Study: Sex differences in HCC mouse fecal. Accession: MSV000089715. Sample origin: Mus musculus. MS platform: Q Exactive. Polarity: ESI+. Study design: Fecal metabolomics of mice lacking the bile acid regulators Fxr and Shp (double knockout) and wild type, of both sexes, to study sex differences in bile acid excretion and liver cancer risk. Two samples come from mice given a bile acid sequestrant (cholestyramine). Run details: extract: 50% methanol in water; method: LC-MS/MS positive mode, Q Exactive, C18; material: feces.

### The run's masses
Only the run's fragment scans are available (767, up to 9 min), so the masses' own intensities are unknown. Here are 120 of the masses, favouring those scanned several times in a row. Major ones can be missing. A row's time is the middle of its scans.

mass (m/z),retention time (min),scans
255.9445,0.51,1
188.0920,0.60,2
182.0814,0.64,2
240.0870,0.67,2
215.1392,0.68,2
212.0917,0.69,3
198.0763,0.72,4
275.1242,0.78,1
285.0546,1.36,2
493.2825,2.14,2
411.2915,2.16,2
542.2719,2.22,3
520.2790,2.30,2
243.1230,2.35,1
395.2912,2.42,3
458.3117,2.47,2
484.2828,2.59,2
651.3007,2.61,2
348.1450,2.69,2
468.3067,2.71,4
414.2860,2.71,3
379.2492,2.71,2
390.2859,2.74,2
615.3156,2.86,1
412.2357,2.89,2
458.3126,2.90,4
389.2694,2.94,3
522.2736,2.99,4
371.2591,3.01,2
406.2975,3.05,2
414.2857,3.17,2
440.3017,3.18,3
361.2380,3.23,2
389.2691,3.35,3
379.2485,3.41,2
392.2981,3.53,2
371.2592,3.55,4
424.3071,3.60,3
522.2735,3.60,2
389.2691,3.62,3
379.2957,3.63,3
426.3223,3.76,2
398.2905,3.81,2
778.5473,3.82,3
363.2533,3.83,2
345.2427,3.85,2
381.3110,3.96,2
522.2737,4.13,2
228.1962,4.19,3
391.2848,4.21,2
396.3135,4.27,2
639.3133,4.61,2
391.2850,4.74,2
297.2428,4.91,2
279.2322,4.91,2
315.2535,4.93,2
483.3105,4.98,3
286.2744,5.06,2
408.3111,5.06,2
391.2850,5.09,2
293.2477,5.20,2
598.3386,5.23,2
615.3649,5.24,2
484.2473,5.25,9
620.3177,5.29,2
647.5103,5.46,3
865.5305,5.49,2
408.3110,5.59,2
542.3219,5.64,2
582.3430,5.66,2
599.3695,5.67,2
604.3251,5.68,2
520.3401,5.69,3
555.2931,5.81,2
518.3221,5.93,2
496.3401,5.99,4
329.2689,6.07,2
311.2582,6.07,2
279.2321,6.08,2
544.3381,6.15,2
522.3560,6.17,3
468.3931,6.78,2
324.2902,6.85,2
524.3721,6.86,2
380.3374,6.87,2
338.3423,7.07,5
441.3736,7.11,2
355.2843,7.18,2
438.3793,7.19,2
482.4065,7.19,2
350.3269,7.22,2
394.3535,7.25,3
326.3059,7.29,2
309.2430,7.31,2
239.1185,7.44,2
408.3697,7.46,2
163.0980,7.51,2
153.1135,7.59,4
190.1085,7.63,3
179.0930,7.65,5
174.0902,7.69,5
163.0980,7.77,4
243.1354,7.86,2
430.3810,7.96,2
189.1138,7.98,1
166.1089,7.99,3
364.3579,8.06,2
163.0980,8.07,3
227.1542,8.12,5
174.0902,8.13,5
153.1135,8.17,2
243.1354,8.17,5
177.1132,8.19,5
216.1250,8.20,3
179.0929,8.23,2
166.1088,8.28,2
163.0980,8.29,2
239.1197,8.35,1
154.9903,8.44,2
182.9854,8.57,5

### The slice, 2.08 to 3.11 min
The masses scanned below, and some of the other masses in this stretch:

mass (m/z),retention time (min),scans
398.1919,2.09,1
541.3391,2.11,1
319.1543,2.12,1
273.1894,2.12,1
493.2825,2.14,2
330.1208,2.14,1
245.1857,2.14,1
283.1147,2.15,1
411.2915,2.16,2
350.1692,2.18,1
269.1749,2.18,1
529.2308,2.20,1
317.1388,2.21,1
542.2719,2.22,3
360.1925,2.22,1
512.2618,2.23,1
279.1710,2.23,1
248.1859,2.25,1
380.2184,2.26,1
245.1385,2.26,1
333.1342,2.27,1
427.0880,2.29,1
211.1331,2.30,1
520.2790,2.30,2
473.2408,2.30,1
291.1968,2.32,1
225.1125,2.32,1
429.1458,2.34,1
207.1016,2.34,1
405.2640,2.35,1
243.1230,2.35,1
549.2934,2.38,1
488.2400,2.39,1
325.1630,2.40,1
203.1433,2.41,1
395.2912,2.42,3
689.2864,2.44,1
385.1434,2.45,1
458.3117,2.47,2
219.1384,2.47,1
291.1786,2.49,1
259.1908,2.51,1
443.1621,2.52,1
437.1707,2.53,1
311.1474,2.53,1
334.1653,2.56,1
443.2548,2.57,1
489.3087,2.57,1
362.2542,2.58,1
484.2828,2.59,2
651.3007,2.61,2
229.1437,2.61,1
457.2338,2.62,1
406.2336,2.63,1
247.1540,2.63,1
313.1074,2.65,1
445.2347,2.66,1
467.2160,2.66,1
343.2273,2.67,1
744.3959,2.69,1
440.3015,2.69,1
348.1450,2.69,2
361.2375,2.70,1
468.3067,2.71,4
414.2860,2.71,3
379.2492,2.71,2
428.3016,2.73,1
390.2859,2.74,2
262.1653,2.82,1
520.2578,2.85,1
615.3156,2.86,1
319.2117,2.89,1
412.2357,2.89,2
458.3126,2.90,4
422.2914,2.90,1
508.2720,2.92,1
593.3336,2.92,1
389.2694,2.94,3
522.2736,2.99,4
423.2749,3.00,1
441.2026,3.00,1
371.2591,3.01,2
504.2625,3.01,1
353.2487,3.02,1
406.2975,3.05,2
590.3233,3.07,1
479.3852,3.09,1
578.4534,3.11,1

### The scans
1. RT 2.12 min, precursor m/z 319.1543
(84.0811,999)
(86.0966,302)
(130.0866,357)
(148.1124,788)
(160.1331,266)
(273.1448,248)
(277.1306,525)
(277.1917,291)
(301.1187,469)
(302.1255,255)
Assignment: Low-mass fragments fit 160.1331 C8H18NO2+, 148.1124 C10H14N+, 130.0866 C6H12NO2+, 86.0966 C5H12N+, 84.0811 C5H10N+.

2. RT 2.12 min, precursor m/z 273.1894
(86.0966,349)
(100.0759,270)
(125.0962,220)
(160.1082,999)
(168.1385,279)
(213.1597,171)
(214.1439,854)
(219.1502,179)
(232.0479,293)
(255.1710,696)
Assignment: Low-mass fragments fit 125.0962 C8H13O+, 86.0966 C5H12N+.

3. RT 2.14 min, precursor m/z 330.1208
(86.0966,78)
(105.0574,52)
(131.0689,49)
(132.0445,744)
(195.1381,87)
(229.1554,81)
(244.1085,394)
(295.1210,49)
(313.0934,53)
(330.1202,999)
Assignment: Low-mass fragments fit 86.0966 C5H12N+.

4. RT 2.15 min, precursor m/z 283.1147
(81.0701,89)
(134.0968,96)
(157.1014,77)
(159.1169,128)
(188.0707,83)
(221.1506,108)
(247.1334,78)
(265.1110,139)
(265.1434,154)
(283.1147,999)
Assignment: Low-mass fragments fit 159.1169 C12H15+, 157.1014 C12H13+, 81.0701 C6H9+.

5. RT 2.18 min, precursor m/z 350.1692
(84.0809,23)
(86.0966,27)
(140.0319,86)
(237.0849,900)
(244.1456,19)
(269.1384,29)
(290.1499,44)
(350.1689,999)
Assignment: C15H25N3NaO5+; most likely C15H25N3O5 as [M+Na]+. No structure assigned. (p = 0.76).
Peak assignments:
- 140.0319 C4H7NNaO3+
- 237.0849 C9H14N2NaO4+
- 290.1499 C15H20N3O3+
- 350.1689 C15H25N3NaO5+ (precursor)

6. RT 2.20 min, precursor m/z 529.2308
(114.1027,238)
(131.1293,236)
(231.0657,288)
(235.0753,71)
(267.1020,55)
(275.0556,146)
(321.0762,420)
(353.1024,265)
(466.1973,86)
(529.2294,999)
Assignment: Best ion formula, uncertain: C26H33N4O8+. (p = 0.54).
Peak assignments:
- 114.1027 C5H12N3+
- 131.1293 C5H15N4+
- 231.0657 C13H11O4+
- 235.0753 C16H11O2+
- 267.1020 C17H15O3+
- 275.0556 C14H11O6+
- 321.0762 C19H13O5+
- 353.1024 C20H17O6+
- 466.1973 C25H28N3O6+
- 529.2294 C26H33N4O8+ (precursor)

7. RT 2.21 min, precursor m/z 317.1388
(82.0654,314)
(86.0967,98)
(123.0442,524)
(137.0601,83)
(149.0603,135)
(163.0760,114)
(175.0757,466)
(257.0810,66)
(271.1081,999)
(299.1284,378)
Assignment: Losses from the precursor: H2O to 299.1284. Low-mass fragments fit 137.0601 C8H9O2+, 123.0442 C7H7O2+, 86.0967 C5H12N+, 82.0654 C5H8N+.

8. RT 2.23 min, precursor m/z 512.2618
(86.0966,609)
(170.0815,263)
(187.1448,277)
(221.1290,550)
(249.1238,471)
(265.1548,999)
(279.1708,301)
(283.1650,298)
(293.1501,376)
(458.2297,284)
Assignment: Losses from the precursor: 3 H2O to 458.2297. Low-mass fragments fit 170.0815 C8H12NO3+, 86.0966 C5H12N+.

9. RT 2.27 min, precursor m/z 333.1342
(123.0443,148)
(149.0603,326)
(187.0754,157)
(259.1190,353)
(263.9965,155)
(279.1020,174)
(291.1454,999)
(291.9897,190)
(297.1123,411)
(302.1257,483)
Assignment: Reads as metal adduct ion. (p = 0.52)

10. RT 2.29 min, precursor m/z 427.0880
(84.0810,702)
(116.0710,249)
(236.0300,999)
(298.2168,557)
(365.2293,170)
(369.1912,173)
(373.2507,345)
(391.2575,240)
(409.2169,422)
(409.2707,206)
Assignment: Low-mass fragments fit 116.0710 C5H10NO2+, 84.0810 C5H10N+.

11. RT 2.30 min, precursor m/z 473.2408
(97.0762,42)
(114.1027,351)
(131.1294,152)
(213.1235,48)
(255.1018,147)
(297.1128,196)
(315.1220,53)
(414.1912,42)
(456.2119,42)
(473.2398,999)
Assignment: C24H33N4O6+; most likely C24H32N4O6 as [M+H]+. No structure assigned. (p = 0.89).
Peak assignments:
- 97.0762 C5H9N2+
- 114.1027 C5H12N3+
- 131.1294 C5H15N4+
- 213.1235 C10H17N2O3+
- 255.1018 C16H15O3+
- 297.1128 C18H17O4+
- 315.1220 C16H17N3O4+•
- 414.1912 C23H28NO6+
- 473.2398 C24H33N4O6+ (precursor)

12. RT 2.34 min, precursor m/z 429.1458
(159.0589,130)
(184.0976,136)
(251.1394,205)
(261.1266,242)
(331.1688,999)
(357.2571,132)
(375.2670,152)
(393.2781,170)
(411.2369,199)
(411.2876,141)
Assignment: C15H30N2O8PS+; most likely C15H29N2O8PS as [M+H]+. No structure assigned. A better scan would help confirm this. (p = 0.90).
Peak assignments:
- 159.0589 C6H11N2OS+
- 184.0976 C9H14NO3+
- 251.1394 C13H19N2O3+
- 261.1266 C11H21N2O3S+
- 331.1688 C15H27N2O4S+
Ranked candidates for C15H29N2O8PS [M+H]+:
- butanoyl-4'-phosphopantetheine, CCCC(=O)SCCNC(=O)CCNC(=O)C(O)C(C)(C)COP(=O)(O)O: 0.43
- none of these: 0.57

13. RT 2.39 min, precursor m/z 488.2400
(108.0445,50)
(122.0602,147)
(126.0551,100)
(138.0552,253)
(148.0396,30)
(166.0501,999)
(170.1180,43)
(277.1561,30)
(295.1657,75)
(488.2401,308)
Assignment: Ranked ion formulas (unconfirmed): C25H34N3O7+ 0.54. Top candidate: [M+H]+ of C25H33N3O7. Assuming C25H34N3O7+: fragment formulas: 295.1657 C15H23N2O4+, 170.1180 C9H16NO2+, 166.0501 C8H8NO3+, 138.0552 C7H8NO2+, 126.0551 C6H8NO2+, 122.0602 C7H8NO+, 108.0445 C6H6NO+.

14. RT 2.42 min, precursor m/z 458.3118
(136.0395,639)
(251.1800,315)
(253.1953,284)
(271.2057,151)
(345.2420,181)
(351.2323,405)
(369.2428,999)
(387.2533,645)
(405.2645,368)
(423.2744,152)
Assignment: The ion is C24H44NO7+. (p = 0.98).
Peak assignments:
- 251.1800 C19H23+
- 345.2420 C22H33O3+
- 369.2428 C24H33O3+
- 387.2533 C24H35O4+
- 405.2645 C24H37O5+
- 423.2744 C24H39O6+

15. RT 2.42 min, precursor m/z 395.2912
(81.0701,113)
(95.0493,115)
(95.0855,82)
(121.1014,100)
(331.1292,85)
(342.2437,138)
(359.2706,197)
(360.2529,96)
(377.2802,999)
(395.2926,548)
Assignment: The ion is C22H39N2O4+. (p = 0.94).
Peak assignments:
- 81.0701 C6H9+
- 95.0493 C6H7O+
- 95.0855 C7H11+
- 121.1014 C9H13+
- 342.2437 C22H32NO2+
- 359.2706 C22H35N2O2+
- 360.2529 C22H34NO3+
- 377.2802 C22H37N2O3+
- 395.2926 C22H39N2O4+ (precursor)

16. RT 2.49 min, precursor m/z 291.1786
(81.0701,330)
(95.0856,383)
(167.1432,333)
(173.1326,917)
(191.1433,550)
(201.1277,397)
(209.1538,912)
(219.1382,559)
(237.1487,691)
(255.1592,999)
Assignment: Low-mass fragments fit 173.1326 C13H17+, 167.1432 C11H19O+, 95.0856 C7H11+, 81.0701 C6H9+.

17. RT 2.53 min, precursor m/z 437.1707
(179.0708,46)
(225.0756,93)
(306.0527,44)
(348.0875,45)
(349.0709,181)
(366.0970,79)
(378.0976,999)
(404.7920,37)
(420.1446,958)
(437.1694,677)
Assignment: Losses from the precursor: NH3 to 420.1446, C3H9N to 378.0976. Ranked ion formulas (unconfirmed): C24H25N2O6+ 0.72; C16H29N4O8S+ 0.22. Assuming C24H25N2O6+: assigned product ions: 420.1446 C24H22NO6+, 378.0976 C21H16NO6+, 366.0970 C20H16NO6+, 349.0709 C20H13O6+, 348.0875 C20H14NO5+, 225.0756 C11H13O5+, 179.0708 C10H11O3+.

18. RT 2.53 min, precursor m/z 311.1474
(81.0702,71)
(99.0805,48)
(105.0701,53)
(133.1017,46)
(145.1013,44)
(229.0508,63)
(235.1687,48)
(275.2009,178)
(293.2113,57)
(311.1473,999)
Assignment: C14H24NaO6+; most likely C14H24O6 as [M+Na]+. No structure assigned. This ion alone may not settle the call. (p = 0.87).
Peak assignments:
- 81.0702 C6H9+
- 99.0805 C6H11O+
- 105.0701 C8H9+
- 133.1017 C10H13+
- 145.1013 C11H13+
- 311.1473 C14H24NaO6+ (precursor)

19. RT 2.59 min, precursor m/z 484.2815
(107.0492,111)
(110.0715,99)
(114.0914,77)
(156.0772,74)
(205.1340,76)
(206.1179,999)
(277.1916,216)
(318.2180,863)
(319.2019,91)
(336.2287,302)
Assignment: [M+H]+ of C27H37N3O5; best candidate, uncertain: CC(=O)NCCCCN(CCCNC(=O)CCc1ccc(O)cc1)C(=O)CCc1ccc(O)cc1. (p = 0.66). Class: Phenols.
Peak assignments:
- 107.0492 C7H7O+
- 110.0715 C5H8N3+
- 114.0914 C6H12NO+
- 156.0772 C6H10N3O2+
- 205.1340 C12H17N2O+
- 206.1179 C12H16NO2+
- 277.1916 C16H25N2O2+
- 318.2180 C18H28N3O2+
- 319.2019 C18H27N2O3+
- 336.2287 C18H30N3O3+
Ranked candidates for C27H37N3O5 [M+H]+:
- CC(=O)NCCCCN(CCCNC(=O)CCc1ccc(O)cc1)C(=O)CCc1ccc(O)cc1: 0.66
- none of these: 0.34

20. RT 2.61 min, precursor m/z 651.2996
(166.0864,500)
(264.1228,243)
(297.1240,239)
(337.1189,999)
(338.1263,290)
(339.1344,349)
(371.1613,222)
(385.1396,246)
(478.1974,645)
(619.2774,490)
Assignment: Unknown.

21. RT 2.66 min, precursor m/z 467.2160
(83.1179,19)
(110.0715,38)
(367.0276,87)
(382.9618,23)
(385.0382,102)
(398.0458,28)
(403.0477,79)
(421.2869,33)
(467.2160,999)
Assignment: The ion is C24H32N2NaO6+. This ion alone may not settle the call.

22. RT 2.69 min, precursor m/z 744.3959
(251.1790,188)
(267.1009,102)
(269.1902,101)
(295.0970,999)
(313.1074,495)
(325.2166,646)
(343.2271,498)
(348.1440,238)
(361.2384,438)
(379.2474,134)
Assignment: Ranked ion formulas (unconfirmed): C40H58NO12+ 0.62. Top candidate: [M+H]+ of C40H57NO12. Assuming C40H58NO12+: assigned product ions: 379.2474 C22H35O5+, 361.2384 C22H33O4+, 348.1440 C18H22NO6+, 343.2271 C22H31O3+, 325.2166 C22H29O2+, 313.1074 C18H17O5+, 295.0970 C18H15O4+, 269.1902 C19H25O+, 251.1790 C19H23+.

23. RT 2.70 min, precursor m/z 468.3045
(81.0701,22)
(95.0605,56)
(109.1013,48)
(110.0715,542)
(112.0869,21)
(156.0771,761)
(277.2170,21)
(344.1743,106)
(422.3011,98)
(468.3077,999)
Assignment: Low-mass fragments fit 156.0771 C6H10N3O2+, 110.0715 C5H8N3+, 109.1013 C8H13+, 95.0605 C5H7N2+. Ranked ion formulas (unconfirmed): C19H42N5O8+ 0.09.

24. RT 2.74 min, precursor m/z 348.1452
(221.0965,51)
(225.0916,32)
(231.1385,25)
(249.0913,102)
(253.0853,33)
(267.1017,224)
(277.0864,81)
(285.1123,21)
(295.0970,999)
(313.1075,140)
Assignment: C18H22NO6+; most likely C18H18O6 as [M+NH4]+. No structure assigned. (p = 0.98).
Peak assignments:
- 221.0965 C16H13O+
- 249.0913 C17H13O2+
- 267.1017 C17H15O3+
- 277.0864 C18H13O3+
- 295.0970 C18H15O4+
- 313.1075 C18H17O5+
Ranked candidates for C18H18O6 [M+NH4]+:
- O=C(O)CCc1ccc(O)c(-c2cc(CCC(=O)O)ccc2O)c1: 0.09
- 2,2-bis(3-hydroxyphenyl)hexanedioic acid, O=C(O)CCCC(C(=O)O)(c1cccc(O)c1)c1cccc(O)c1: 0.04
- O=C(O)CCc1cccc(O)c1-c1c(O)cccc1CCC(=O)O (in silico): 0.03
- none of these: 0.84

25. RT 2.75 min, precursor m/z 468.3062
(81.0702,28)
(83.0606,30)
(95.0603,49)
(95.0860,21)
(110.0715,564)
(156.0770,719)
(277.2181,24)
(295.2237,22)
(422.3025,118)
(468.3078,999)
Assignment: C24H42N3O6+; most likely C24H41N3O6 as [M+H]+. No structure assigned. (p = 0.96). Class: Carboxylic acids and derivatives.
Peak assignments:
- 83.0606 C4H7N2+
- 95.0603 C5H7N2+
- 110.0715 C5H8N3+
- 156.0770 C6H10N3O2+
- 422.3025 C23H40N3O4+
- 468.3078 C24H42N3O6+ (precursor)

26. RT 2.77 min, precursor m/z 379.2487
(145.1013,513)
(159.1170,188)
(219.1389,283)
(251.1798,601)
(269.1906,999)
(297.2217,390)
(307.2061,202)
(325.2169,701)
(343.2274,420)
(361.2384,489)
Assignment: Best ion formula, uncertain: C22H35O5+. (p = 0.87).
Peak assignments:
- 145.1013 C11H13+
- 159.1170 C12H15+
- 219.1389 C14H19O2+
- 251.1798 C19H23+
- 269.1906 C19H25O+
- 297.2217 C21H29O+
- 307.2061 C22H27O+
- 325.2169 C22H29O2+
- 343.2274 C22H31O3+
- 361.2384 C22H33O4+

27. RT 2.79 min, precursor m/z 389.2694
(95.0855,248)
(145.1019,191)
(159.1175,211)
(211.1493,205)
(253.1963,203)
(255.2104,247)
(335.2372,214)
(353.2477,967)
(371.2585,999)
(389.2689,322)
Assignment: The ion is C24H37O4+. (p = 1.00).
Peak assignments:
- 95.0855 C7H11+
- 145.1019 C11H13+
- 159.1175 C12H15+
- 211.1493 C16H19+
- 253.1963 C19H25+
- 255.2104 C19H27+
- 335.2372 C24H31O+
- 353.2477 C24H33O2+
- 371.2585 C24H35O3+
- 389.2689 C24H37O4+ (precursor)

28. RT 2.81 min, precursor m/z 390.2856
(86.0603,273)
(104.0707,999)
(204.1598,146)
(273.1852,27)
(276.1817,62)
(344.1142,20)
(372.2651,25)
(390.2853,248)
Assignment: The ion is C20H40NO6+. This ion alone may not settle the call. (p = 0.95).
Peak assignments:
- 86.0603 C4H8NO+
- 104.0707 C4H10NO2+
- 204.1598 C10H22NO3+
- 276.1817 C13H26NO5+
- 390.2853 C20H40NO6+ (precursor)

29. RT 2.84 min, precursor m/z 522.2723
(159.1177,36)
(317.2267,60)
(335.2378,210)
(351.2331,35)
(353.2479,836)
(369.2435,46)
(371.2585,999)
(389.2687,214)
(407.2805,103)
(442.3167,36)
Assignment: The ion is C24H44NO9S+.

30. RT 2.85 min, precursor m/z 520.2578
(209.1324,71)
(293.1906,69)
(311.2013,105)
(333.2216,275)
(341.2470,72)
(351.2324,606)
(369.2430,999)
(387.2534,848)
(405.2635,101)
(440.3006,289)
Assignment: Losses from the precursor: SO3 to 440.3006. Ranked ion formulas (unconfirmed): C27H39ClN3O5+ 0.09.

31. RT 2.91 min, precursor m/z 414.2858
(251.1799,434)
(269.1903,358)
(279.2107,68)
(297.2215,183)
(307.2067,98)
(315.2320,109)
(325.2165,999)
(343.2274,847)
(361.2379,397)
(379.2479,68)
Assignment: C22H40NO6+; most likely C22H36O6 as [M+NH4]+. No structure assigned. (p = 0.97).
Peak assignments:
- 251.1799 C19H23+
- 269.1903 C19H25O+
- 279.2107 C21H27+
- 297.2215 C21H29O+
- 315.2320 C21H31O2+
- 325.2165 C22H29O2+
- 343.2274 C22H31O3+
- 361.2379 C22H33O4+
- 379.2479 C22H35O5+

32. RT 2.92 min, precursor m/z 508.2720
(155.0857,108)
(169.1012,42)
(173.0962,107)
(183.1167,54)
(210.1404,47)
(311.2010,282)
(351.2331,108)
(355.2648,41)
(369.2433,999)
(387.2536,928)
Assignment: Best ion formula, uncertain: C27H42NO6S+. (p = 0.67).
Peak assignments:
- 155.0857 C12H11+
- 169.1012 C13H13+
- 173.0962 C12H13O+
- 183.1167 C14H15+
- 311.2010 C21H27O2+
- 351.2331 C24H31O2+
- 369.2433 C24H33O3+
- 387.2536 C24H35O4+

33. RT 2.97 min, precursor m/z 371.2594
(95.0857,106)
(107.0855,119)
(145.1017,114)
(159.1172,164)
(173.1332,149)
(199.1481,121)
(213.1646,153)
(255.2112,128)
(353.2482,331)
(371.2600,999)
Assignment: Best ion formula, uncertain: C24H35O3+. (p = 0.78).
Peak assignments:
- 95.0857 C7H11+
- 107.0855 C8H11+
- 145.1017 C11H13+
- 159.1172 C12H15+
- 173.1332 C13H17+
- 199.1481 C15H19+
- 213.1646 C16H21+
- 255.2112 C19H27+
- 353.2482 C24H33O2+
- 371.2600 C24H35O3+ (precursor)

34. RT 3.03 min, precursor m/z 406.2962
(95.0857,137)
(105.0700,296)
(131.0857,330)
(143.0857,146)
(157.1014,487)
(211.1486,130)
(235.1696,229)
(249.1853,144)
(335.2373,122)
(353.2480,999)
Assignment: Level 3: related to the [M+NH4]+ ion of 3-Dehydrocholic acid, CC(CCC(=O)O)C1CCC2C3C(O)CC4CC(=O)CCC4(C)C3CC(O)C12C, with -H2O (-18.0106 Da). Ion formula C24H40NO4+. Treat the relationship as a lead only.
Peak assignments:
- 95.0857 C7H11+
- 105.0700 C8H9+
- 131.0857 C10H11+
- 143.0857 C11H11+
- 157.1014 C12H13+
- 211.1486 C16H19+
- 335.2373 C24H31O+
- 353.2480 C24H33O2+

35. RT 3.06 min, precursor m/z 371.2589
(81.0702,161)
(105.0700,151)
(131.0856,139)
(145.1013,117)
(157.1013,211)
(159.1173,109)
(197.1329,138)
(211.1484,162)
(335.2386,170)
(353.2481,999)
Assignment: The ion is C24H35O3+. (p = 1.00).
Peak assignments:
- 81.0702 C6H9+
- 105.0700 C8H9+
- 131.0856 C10H11+
- 145.1013 C11H13+
- 157.1013 C12H13+
- 159.1173 C12H15+
- 197.1329 C15H17+
- 211.1484 C16H19+
- 353.2481 C24H33O2+

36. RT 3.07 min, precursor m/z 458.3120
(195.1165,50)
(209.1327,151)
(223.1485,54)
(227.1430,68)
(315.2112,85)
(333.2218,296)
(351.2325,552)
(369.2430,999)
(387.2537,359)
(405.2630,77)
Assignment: C24H44NO7+; most likely C24H40O7 as [M+NH4]+. No structure assigned. (p = 0.71). Class: Steroids and steroid derivatives.
Peak assignments:
- 195.1165 C15H15+
- 209.1327 C16H17+
- 223.1485 C17H19+
- 227.1430 C16H19O+
- 369.2430 C24H33O3+
- 387.2537 C24H35O4+
- 405.2630 C24H37O5+
Ranked candidates for C24H40O7 [M+NH4]+:
- CC(CCC(=O)O)C1CCC2C3C(O)CC4CC(O)CC(O)(O)C4(C)C3CC(O)C12C: 0.14
- CC(CCC(=O)O)C1CCC2C3C(O)C(O)C4CC(O)(O)CCC4(C)C3CC(O)C12C: 0.05
- CC(CCC(=O)O)C1CCC2C3C(O)C(O)C4CC(O)C(O)CC4(C)C3CC(O)C12C (in silico): 0.05
- none of these: 0.76

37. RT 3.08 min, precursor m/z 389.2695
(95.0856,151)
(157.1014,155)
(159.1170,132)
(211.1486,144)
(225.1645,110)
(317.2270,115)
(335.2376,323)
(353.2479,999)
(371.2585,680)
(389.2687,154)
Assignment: The ion is C24H37O4+. (p = 1.00).
Peak assignments:
- 95.0856 C7H11+
- 157.1014 C12H13+
- 159.1170 C12H15+
- 211.1486 C16H19+
- 225.1645 C17H21+
- 317.2270 C24H29+
- 335.2376 C24H31O+
- 353.2479 C24H33O2+
- 371.2585 C24H35O3+
- 389.2687 C24H37O4+ (precursor)

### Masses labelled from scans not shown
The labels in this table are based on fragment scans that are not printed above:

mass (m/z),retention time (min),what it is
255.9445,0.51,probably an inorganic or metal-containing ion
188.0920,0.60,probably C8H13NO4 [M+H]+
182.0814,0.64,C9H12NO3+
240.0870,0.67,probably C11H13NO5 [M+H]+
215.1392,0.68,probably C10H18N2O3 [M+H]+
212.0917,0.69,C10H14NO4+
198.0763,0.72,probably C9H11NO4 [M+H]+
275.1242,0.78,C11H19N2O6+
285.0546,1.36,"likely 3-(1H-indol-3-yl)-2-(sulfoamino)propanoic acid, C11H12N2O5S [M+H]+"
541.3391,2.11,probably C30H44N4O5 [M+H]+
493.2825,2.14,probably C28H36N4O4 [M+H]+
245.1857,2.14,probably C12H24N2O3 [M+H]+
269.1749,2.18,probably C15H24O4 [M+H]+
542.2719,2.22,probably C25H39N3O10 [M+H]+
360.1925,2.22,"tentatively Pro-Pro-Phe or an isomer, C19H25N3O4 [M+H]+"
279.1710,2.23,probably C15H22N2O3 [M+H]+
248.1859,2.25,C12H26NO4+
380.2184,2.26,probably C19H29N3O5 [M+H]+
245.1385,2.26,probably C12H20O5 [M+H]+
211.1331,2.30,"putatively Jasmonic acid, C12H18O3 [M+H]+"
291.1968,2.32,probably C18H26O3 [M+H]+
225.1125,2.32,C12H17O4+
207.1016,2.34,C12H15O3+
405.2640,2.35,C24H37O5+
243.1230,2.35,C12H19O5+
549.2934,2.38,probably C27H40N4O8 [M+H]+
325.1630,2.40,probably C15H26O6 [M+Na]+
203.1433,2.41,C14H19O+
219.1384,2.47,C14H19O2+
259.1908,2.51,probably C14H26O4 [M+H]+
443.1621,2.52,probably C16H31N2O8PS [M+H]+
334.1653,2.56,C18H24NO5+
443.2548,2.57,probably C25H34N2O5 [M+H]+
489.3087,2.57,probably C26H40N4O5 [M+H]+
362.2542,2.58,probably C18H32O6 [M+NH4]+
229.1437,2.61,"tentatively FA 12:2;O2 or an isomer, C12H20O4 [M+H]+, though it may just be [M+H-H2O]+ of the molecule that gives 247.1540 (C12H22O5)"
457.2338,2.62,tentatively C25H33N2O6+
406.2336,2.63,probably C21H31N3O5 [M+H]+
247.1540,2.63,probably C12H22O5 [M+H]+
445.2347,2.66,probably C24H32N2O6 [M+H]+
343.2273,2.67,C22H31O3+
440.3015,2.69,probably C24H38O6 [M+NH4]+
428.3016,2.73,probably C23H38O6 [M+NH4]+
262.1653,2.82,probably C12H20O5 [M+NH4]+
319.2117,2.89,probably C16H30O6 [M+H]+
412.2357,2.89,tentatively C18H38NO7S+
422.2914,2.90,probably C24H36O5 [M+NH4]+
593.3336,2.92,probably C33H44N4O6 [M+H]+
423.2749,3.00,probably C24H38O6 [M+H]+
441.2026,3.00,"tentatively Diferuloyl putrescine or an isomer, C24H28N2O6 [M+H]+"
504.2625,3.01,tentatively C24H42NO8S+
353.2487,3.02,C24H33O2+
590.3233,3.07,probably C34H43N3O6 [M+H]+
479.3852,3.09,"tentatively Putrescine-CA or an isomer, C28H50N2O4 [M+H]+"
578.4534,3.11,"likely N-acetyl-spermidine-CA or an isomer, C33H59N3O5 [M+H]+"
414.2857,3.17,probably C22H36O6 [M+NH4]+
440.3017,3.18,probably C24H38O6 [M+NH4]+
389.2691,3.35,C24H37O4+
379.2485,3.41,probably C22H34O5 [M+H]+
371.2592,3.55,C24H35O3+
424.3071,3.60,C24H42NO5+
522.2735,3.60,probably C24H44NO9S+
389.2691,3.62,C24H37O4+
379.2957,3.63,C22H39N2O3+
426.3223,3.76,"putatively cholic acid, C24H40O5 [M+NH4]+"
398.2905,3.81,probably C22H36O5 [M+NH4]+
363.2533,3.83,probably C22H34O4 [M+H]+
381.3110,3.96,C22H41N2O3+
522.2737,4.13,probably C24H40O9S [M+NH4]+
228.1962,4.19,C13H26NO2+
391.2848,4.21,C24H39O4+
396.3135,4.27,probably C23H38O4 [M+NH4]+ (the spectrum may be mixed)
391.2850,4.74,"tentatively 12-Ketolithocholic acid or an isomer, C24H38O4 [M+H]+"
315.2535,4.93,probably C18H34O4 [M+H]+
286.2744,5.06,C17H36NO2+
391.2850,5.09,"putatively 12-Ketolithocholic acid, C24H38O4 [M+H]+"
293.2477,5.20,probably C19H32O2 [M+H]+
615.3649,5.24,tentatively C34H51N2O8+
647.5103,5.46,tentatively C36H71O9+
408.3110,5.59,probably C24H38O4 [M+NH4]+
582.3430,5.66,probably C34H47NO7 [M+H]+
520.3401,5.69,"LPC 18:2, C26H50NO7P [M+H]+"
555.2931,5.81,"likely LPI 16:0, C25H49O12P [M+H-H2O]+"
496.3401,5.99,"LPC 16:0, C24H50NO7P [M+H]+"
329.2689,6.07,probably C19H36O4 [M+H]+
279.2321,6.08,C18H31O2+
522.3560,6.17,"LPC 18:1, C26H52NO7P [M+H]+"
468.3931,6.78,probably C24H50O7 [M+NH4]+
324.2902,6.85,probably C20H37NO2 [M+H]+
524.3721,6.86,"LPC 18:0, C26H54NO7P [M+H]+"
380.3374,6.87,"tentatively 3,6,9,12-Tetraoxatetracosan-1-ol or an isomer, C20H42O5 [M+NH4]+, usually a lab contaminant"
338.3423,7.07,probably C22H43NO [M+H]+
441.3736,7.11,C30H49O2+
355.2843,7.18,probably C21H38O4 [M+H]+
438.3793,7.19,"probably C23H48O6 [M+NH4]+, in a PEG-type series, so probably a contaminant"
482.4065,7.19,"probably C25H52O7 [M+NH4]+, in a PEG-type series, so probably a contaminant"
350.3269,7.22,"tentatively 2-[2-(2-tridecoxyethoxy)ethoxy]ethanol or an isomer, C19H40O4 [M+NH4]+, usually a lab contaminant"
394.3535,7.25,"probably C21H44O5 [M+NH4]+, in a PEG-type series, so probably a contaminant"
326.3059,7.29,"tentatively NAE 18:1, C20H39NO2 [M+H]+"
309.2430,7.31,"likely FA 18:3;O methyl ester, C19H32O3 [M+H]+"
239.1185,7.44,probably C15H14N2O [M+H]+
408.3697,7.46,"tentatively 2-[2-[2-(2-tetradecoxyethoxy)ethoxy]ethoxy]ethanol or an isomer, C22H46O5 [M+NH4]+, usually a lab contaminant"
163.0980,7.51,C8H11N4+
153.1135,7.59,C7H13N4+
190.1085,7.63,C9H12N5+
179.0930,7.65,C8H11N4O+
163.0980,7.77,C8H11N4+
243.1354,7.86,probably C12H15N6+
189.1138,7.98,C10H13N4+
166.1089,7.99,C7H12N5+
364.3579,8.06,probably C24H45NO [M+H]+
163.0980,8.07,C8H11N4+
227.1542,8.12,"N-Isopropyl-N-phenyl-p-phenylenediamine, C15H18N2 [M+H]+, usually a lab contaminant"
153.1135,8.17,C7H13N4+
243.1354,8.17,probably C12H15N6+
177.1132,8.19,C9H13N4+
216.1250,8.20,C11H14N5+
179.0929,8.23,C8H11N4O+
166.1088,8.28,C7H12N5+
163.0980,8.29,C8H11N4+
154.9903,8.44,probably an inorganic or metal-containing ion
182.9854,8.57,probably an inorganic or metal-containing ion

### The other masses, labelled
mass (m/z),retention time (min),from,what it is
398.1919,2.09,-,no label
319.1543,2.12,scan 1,no label
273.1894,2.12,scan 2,no label
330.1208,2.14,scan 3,no label
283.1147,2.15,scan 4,no label
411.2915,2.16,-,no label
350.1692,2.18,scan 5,probably C15H25N3O5 [M+Na]+
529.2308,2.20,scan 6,tentatively C26H33N4O8+
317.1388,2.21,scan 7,no label
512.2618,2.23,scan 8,no label
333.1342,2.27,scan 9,probably a metal adduct ion
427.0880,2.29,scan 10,no label
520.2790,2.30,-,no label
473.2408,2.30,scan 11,probably C24H32N4O6 [M+H]+
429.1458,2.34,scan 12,probably C15H29N2O8PS [M+H]+
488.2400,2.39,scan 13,no label
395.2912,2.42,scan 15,C22H39N2O4+
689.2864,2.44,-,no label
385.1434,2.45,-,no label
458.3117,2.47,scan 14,C24H44NO7+
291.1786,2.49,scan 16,no label
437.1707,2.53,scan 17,no label
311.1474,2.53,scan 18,probably C14H24O6 [M+Na]+
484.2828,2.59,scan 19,"tentatively CC(=O)NCCCCN(CCCNC(=O)CCc1ccc(O)cc1)C(=O)CCc1ccc(O)cc1, C27H37N3O5 [M+H]+"
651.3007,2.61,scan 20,no label
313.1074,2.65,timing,probably [M+H-H2O]+ of the molecule that gives 348.1450 (C18H18O6)
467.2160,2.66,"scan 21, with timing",probably [M+Na]+ of the molecule that gives 445.2347 (C24H32N2O6)
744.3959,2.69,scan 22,no label
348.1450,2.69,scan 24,probably C18H18O6 [M+NH4]+
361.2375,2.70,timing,probably [M+H-2H2O]+ of the molecule that gives 414.2860 (C22H36O6)
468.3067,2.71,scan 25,probably C24H41N3O6 [M+H]+
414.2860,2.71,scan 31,probably C22H36O6 [M+NH4]+
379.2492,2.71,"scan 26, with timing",probably [M+H-H2O]+ of the molecule that gives 414.2860 (C22H36O6)
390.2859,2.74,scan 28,probably C20H40NO6+
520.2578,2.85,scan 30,no label
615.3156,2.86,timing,probably [M+Na]+ of the molecule that gives 593.3336 (C33H44N4O6)
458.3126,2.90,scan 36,probably C24H40O7 [M+NH4]+
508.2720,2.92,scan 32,tentatively C27H42NO6S+
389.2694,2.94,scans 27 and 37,C24H37O4+
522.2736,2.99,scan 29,probably C24H44NO9S+
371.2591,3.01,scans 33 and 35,tentatively C24H35O3+
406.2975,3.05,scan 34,C24H40NO4+
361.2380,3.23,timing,probably [M+H-2H2O]+ of the molecule that gives 414.2857 (C22H36O6)
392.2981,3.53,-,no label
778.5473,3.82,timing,probably [2M+NH4]+ of the molecule that gives 398.2905 (C22H36O5)
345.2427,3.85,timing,probably [M+H-H2O]+ of the molecule that gives 363.2533 (C22H34O4)
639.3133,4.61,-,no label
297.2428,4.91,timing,probably [M+H-H2O]+ of the molecule that gives 315.2535 (C18H34O4)
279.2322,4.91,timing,probably [M+H-2H2O]+ of the molecule that gives 315.2535 (C18H34O4)
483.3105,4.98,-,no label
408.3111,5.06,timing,probably [M+NH4]+ of the molecule that gives 391.2850 (putatively 12-Ketolithocholic acid)
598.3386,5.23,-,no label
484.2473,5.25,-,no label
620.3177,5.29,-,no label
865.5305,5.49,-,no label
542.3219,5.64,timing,probably [M+Na]+ of the molecule that gives 520.3401 (LPC 18:2)
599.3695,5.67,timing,probably [M+NH4]+ of the molecule that gives 582.3430 (C34H47NO7)
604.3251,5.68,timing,probably [M+Na]+ of the molecule that gives 582.3430 (C34H47NO7)
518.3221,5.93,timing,probably [M+Na]+ of the molecule that gives 496.3401 (LPC 16:0)
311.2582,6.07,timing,probably [M+H-H2O]+ of the molecule that gives 329.2689 (C19H36O4)
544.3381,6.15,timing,probably [M+Na]+ of the molecule that gives 522.3560 (LPC 18:1)
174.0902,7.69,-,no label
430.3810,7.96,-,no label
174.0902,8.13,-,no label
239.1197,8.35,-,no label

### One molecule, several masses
- At 2.66 min, 2 masses probably come from one molecule, C24H32N2O6: 445.2347 [M+H]+ and 467.2160 [M+Na]+.
- At 2.69 min, 2 masses probably come from one molecule, C18H18O6: 348.1450 [M+NH4]+ and 313.1074 [M+H-H2O]+.
- At 2.71 min, 3 masses probably come from one molecule, C22H36O6: 414.2860 [M+NH4]+, 379.2492 [M+H-H2O]+ and 361.2375 [M+H-2H2O]+.
- At 2.92 min, 2 masses probably come from one molecule, C33H44N4O6: 593.3336 [M+H]+ and 615.3156 [M+Na]+.
- At 3.17 min, 2 masses probably come from one molecule, C22H36O6: 414.2857 [M+NH4]+ and 361.2380 [M+H-2H2O]+.
- At 3.81 min, 2 masses probably come from one molecule, C22H36O5: 398.2905 [M+NH4]+ and 778.5473 [2M+NH4]+.
- At 3.83 min, 2 masses probably come from one molecule, C22H34O4: 363.2533 [M+H]+ and 345.2427 [M+H-H2O]+.
- At 4.93 min, 3 masses probably come from one molecule, C18H34O4: 315.2535 [M+H]+, 297.2428 [M+H-H2O]+ and 279.2322 [M+H-2H2O]+.
- At 5.09 min, 2 masses probably come from one molecule, putatively 12-Ketolithocholic acid (C24H38O4): 391.2850 [M+H]+ and 408.3111 [M+NH4]+.
- At 5.66 min, 3 masses probably come from one molecule, C34H47NO7: 582.3430 [M+H]+, 604.3251 [M+Na]+ and 599.3695 [M+NH4]+.
- At 5.69 min, 2 masses probably come from one molecule, LPC 18:2 (C26H50NO7P): 520.3401 [M+H]+ and 542.3219 [M+Na]+.
- At 5.99 min, 2 masses probably come from one molecule, LPC 16:0 (C24H50NO7P): 496.3401 [M+H]+ and 518.3221 [M+Na]+.
- At 6.07 min, 2 masses probably come from one molecule, C19H36O4: 329.2689 [M+H]+ and 311.2582 [M+H-H2O]+.
- At 6.17 min, 2 masses probably come from one molecule, LPC 18:1 (C26H52NO7P): 522.3560 [M+H]+ and 544.3381 [M+Na]+.